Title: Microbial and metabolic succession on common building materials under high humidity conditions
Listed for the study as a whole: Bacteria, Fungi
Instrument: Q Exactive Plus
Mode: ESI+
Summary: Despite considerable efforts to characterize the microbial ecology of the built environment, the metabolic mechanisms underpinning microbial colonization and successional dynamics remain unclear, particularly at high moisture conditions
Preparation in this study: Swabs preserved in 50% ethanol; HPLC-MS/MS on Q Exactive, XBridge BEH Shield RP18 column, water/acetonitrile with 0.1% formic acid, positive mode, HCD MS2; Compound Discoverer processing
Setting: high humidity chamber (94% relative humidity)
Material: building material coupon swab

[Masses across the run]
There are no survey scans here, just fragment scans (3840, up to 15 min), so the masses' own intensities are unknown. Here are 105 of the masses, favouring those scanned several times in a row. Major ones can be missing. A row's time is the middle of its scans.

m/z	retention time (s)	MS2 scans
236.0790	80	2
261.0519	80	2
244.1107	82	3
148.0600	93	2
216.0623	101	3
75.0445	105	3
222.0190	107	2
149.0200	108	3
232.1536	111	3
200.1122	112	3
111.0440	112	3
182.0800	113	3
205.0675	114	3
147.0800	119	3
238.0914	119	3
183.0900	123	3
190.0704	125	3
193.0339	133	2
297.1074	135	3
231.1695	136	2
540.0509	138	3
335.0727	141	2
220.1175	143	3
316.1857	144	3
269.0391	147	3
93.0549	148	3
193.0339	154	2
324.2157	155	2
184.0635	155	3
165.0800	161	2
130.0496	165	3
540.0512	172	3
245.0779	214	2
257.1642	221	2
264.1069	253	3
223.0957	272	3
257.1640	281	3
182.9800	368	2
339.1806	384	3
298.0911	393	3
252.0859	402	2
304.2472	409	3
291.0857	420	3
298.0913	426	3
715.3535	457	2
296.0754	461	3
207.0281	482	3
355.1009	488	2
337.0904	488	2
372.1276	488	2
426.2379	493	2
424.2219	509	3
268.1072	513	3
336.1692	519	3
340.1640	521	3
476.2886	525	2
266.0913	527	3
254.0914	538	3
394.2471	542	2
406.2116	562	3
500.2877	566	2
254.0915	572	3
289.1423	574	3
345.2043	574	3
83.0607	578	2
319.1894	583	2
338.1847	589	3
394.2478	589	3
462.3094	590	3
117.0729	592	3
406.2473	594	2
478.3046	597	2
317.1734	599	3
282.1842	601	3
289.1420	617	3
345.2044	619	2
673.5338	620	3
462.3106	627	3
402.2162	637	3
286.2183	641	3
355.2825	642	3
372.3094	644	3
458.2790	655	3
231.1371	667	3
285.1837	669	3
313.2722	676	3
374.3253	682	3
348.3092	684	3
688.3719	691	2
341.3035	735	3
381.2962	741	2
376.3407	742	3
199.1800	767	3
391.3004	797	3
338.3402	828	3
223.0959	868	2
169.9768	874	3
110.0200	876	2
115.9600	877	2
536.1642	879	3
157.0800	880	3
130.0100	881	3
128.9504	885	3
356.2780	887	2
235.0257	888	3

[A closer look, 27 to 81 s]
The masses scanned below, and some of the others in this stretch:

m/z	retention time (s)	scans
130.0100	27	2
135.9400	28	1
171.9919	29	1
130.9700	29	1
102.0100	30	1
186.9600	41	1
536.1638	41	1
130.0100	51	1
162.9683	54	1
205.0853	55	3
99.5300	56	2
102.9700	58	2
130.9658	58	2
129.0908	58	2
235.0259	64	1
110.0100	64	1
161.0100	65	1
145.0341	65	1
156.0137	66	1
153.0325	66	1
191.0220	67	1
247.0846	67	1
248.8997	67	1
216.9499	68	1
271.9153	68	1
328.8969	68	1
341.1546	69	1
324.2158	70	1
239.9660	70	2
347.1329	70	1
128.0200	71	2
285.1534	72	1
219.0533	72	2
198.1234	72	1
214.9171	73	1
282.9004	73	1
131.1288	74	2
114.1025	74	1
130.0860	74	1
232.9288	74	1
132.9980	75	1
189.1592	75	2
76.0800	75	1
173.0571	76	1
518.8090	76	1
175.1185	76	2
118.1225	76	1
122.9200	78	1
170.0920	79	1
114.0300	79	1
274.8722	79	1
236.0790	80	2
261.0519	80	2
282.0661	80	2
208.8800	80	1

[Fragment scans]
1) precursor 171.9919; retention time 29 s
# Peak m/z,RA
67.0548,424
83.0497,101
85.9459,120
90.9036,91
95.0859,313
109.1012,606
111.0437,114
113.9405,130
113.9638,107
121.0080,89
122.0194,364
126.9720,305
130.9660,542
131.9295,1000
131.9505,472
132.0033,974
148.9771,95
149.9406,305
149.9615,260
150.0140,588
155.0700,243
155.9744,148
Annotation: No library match. No confident formula. Precursor loses CH3NO to 126.9720.

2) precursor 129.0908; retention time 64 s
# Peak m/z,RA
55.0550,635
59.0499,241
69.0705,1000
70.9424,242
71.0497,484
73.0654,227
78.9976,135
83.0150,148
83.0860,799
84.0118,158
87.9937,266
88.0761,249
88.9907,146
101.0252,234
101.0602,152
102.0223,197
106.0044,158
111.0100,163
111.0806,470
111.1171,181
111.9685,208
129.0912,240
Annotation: Ion C7H13O2+, likely [M+H]+ of C7H12O2; structure open. Confidence 0.88.
Peaks:
- 55.0550 C4H7+ loss of C3H6O2
- 59.0499 C3H7O+ loss of C4H6O
- 69.0705 C5H9+ loss of C2H4O2
- 71.0497 C4H7O+ loss of C3H6O
- 73.0654 C4H9O+ loss of C3H4O
- 83.0860 C6H11+ loss of CH2O2
- 101.0602 C5H9O2+ loss of C2H4
- 111.0806 C7H11O+ loss of H2O
- 129.0912 C7H13O2+ precursor

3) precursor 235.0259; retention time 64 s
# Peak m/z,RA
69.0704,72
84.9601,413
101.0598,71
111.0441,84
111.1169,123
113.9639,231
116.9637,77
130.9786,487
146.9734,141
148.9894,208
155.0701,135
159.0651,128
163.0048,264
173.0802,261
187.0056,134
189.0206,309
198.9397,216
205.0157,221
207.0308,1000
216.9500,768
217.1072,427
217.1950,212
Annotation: Likely iron adduct ion: FeC7H15O5+. Confidence 0.81.

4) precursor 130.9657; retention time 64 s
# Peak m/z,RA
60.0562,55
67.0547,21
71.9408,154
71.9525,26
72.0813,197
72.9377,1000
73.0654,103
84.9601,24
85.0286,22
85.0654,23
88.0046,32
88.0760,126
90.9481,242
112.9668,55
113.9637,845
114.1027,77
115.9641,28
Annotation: Likely iron adduct ion: FeC2H5NO2+. Confidence 0.97.

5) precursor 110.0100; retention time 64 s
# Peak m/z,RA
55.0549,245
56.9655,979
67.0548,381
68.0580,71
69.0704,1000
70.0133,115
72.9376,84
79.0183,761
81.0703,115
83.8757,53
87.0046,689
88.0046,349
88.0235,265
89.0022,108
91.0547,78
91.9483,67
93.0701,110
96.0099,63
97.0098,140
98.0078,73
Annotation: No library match. No confident formula.

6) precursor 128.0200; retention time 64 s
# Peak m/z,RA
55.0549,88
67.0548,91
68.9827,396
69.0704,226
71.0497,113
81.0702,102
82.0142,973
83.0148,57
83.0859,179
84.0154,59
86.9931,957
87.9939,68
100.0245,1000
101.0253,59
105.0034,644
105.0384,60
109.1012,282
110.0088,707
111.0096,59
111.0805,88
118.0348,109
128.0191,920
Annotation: Likely magnesium adduct ion: MgC3H6NO3+. Confidence 0.56.

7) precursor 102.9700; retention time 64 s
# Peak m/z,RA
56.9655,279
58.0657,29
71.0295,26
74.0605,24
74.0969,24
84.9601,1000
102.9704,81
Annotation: Likely inorganic or metal-containing ion. A better scan would help confirm this. Confidence 0.78.

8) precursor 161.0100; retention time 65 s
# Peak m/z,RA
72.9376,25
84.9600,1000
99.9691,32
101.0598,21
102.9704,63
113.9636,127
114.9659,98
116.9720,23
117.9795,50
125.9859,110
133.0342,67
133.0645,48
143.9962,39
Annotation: Likely inorganic or metal-containing ion. Confidence 0.80.

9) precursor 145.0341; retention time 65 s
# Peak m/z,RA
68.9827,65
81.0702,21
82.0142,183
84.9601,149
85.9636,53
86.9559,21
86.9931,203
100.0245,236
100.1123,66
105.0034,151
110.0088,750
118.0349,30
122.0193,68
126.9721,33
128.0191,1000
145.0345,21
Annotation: Likely magnesium adduct ion: MgC4H9O4+. Confidence 0.59.

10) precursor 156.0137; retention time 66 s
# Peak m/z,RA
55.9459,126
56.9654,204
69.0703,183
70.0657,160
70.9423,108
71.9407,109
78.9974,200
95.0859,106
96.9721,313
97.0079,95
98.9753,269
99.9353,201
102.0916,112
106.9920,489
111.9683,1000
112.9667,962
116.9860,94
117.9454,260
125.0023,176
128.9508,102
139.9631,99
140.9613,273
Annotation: Likely inorganic or metal-containing ion. Confidence 0.80.

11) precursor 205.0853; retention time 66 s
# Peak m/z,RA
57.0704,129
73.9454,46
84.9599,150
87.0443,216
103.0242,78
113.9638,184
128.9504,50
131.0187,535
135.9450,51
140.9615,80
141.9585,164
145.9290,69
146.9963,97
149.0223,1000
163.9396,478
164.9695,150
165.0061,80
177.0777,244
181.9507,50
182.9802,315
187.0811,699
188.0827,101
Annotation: Best ion formula, uncertain: C12H13O3+. Some main peaks are unassigned, so the spectrum may be mixed.

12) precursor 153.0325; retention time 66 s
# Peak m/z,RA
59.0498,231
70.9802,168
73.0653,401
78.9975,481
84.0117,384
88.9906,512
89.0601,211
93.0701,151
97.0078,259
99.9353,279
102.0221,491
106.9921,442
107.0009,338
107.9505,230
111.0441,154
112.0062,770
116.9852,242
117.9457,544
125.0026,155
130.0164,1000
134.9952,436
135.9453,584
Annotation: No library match. No confident formula. Precursor loses C2H4 to 125.0026, C2H6O to 106.9921. By mass alone: 89.0601 C4H9O2+, 73.0653 C4H9O+, 59.0498 C3H7O+. Commonly read as 89.0601 (polyethylene glycol unit), though other structures fit.

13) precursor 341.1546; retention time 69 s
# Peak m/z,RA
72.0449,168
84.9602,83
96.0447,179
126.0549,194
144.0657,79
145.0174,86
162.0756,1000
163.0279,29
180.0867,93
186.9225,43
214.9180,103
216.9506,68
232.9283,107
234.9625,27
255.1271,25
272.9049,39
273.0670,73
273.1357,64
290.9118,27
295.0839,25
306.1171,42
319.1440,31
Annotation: Ion C12H25N2O9+, likely [M+H]+ of C12H24N2O9; structure open. Confidence 0.97.
Possible structures for C12H24N2O9 [M+H]+ (probability):
- Glycan Chitobiose, NC1C(OC2C(CO)OC(O)C(N)C2O)OC(CO)C(O)C1O, p=13%
- lactosediamine, NC(C=O)C(O)C(OC1OC(CO)C(O)C(O)C1N)C(O)CO, p=11%
- beta-GlcpN-(1->3)-GlcpN, NC1C(OC2C(N)C(O)OC(CO)C2O)OC(CO)C(O)C1O, p=8%
- other, p=68%
Peaks:
- 72.0449 C3H6NO+
- 96.0447 C5H6NO+
- 126.0549 C6H8NO2+
- 144.0657 C6H10NO3+
- 162.0756 C6H12NO4+
- 180.0867 C6H14NO5+
- 306.1171 C12H20NO8+ loss of H2O + NH3

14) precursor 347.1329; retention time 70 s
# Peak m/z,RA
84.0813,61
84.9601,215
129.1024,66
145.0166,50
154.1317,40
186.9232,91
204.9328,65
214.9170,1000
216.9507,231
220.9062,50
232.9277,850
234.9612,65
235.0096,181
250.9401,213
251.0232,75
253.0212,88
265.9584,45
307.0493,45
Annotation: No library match. No confident formula. By mass alone: 129.1024 C6H13N2O+, 84.0813 C5H10N+.

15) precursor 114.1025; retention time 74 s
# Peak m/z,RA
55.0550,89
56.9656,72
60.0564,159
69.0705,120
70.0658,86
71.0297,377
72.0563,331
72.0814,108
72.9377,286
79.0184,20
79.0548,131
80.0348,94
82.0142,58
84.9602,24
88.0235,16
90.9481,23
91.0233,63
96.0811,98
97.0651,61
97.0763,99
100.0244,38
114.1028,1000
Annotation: The ion is C5H12N3+.

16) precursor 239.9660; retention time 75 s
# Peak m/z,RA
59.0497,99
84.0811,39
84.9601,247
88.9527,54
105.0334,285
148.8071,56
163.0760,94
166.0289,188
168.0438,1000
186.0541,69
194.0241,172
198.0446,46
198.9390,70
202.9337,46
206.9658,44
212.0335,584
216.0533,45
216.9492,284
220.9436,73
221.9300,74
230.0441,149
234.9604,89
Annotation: Likely inorganic or metal-containing ion. A better scan would help confirm this. Confidence 0.78.

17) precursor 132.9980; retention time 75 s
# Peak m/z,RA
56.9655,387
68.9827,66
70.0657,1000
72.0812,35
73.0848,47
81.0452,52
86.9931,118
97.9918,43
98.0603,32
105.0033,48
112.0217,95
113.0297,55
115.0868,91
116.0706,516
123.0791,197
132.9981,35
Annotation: Likely magnesium adduct ion: MgC2H5O5+. A better scan would help confirm this. Confidence 0.70.

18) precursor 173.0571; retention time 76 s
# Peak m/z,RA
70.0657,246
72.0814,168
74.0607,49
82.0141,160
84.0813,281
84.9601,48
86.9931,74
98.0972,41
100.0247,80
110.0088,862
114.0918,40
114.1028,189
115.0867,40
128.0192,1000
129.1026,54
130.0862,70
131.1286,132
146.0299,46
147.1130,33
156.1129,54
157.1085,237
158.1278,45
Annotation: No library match. No confident formula. By mass alone: 70.0657 C4H8N+. Commonly read as 70.0657 (proline immonium), though other structures fit.

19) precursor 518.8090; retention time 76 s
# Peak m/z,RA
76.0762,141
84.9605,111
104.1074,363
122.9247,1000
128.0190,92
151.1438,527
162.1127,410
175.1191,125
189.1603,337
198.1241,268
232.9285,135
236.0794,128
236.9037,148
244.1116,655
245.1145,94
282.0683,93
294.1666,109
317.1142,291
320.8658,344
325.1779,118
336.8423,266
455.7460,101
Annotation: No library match. No confident formula. By mass alone: 162.1127 C7H16NO3+, 104.1074 C5H14NO+, 76.0762 C3H10NO+. Commonly read as 104.1074 (choline), though other structures fit.

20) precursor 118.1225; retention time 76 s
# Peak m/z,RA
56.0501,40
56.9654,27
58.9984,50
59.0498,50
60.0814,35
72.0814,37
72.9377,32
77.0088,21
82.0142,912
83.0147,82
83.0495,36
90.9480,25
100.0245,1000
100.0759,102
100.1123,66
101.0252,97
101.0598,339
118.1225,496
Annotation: The ion is C6H16NO+. Some main peaks are unassigned, so the spectrum may be mixed.

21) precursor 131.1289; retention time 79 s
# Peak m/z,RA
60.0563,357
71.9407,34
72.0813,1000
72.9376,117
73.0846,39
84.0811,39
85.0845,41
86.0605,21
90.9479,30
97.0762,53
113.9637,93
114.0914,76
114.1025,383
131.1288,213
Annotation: [M+H]+, C5H14N4, N=C(N)NCCCCN, Agmatine [level 2]. (Organic nitrogen compounds / Organonitrogen compounds).
Peaks:
- 72.0813 C4H10N+ (piece *CCCCN)
- 114.1025 C5H12N3+ loss of NH3
- 131.1288 C5H15N4+ precursor

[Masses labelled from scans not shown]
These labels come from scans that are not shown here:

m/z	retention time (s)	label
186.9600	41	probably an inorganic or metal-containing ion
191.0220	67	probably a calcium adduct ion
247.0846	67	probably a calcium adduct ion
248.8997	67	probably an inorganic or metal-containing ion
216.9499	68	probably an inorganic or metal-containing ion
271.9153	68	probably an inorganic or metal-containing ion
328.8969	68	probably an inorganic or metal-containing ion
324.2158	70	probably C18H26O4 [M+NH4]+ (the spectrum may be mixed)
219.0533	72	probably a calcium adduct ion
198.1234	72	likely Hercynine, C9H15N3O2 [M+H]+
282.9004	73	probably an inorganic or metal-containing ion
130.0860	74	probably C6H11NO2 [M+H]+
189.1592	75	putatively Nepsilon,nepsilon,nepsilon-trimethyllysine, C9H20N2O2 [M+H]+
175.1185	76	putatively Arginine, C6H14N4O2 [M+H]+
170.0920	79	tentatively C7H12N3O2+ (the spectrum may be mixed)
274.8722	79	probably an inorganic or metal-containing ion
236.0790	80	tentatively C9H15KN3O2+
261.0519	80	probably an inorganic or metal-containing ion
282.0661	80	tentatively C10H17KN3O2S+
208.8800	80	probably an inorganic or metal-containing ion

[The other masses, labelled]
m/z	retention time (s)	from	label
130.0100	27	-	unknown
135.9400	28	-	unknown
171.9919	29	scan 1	unknown
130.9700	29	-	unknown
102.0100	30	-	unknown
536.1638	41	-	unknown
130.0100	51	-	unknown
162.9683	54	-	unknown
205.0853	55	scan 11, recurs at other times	tentatively C12H13O3+ (the spectrum may be mixed) (perhaps background, or a peak's tail)
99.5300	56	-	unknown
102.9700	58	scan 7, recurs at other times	probably an inorganic or metal-containing ion (perhaps background, or a peak's tail)
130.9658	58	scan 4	probably an iron adduct ion
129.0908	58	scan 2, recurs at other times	probably C7H12O2 [M+H]+ (perhaps background, or a peak's tail)
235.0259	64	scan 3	probably an iron adduct ion
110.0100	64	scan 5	unknown
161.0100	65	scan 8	probably an inorganic or metal-containing ion
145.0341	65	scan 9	probably a magnesium adduct ion
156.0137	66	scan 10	probably an inorganic or metal-containing ion
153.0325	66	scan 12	unknown
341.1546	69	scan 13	probably C12H24N2O9 [M+H]+
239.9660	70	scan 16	probably an inorganic or metal-containing ion
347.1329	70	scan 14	unknown
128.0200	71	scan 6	probably a magnesium adduct ion
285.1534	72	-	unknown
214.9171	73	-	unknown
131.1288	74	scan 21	putatively Agmatine, C5H14N4 [M+H]+
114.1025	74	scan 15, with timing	probably [M+H-NH3]+ of the molecule that gives 131.1288 (putatively Agmatine)
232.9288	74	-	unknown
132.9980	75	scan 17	probably a magnesium adduct ion
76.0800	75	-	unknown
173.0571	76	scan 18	unknown
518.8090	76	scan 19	unknown
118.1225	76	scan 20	probably C6H16NO+ (the spectrum may be mixed)
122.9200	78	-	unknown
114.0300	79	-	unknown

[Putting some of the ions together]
- At 74 s, 2 masses probably come from one molecule, putatively Agmatine (C5H14N4): 131.1288 [M+H]+ and 114.1025 [M+H-NH3]+.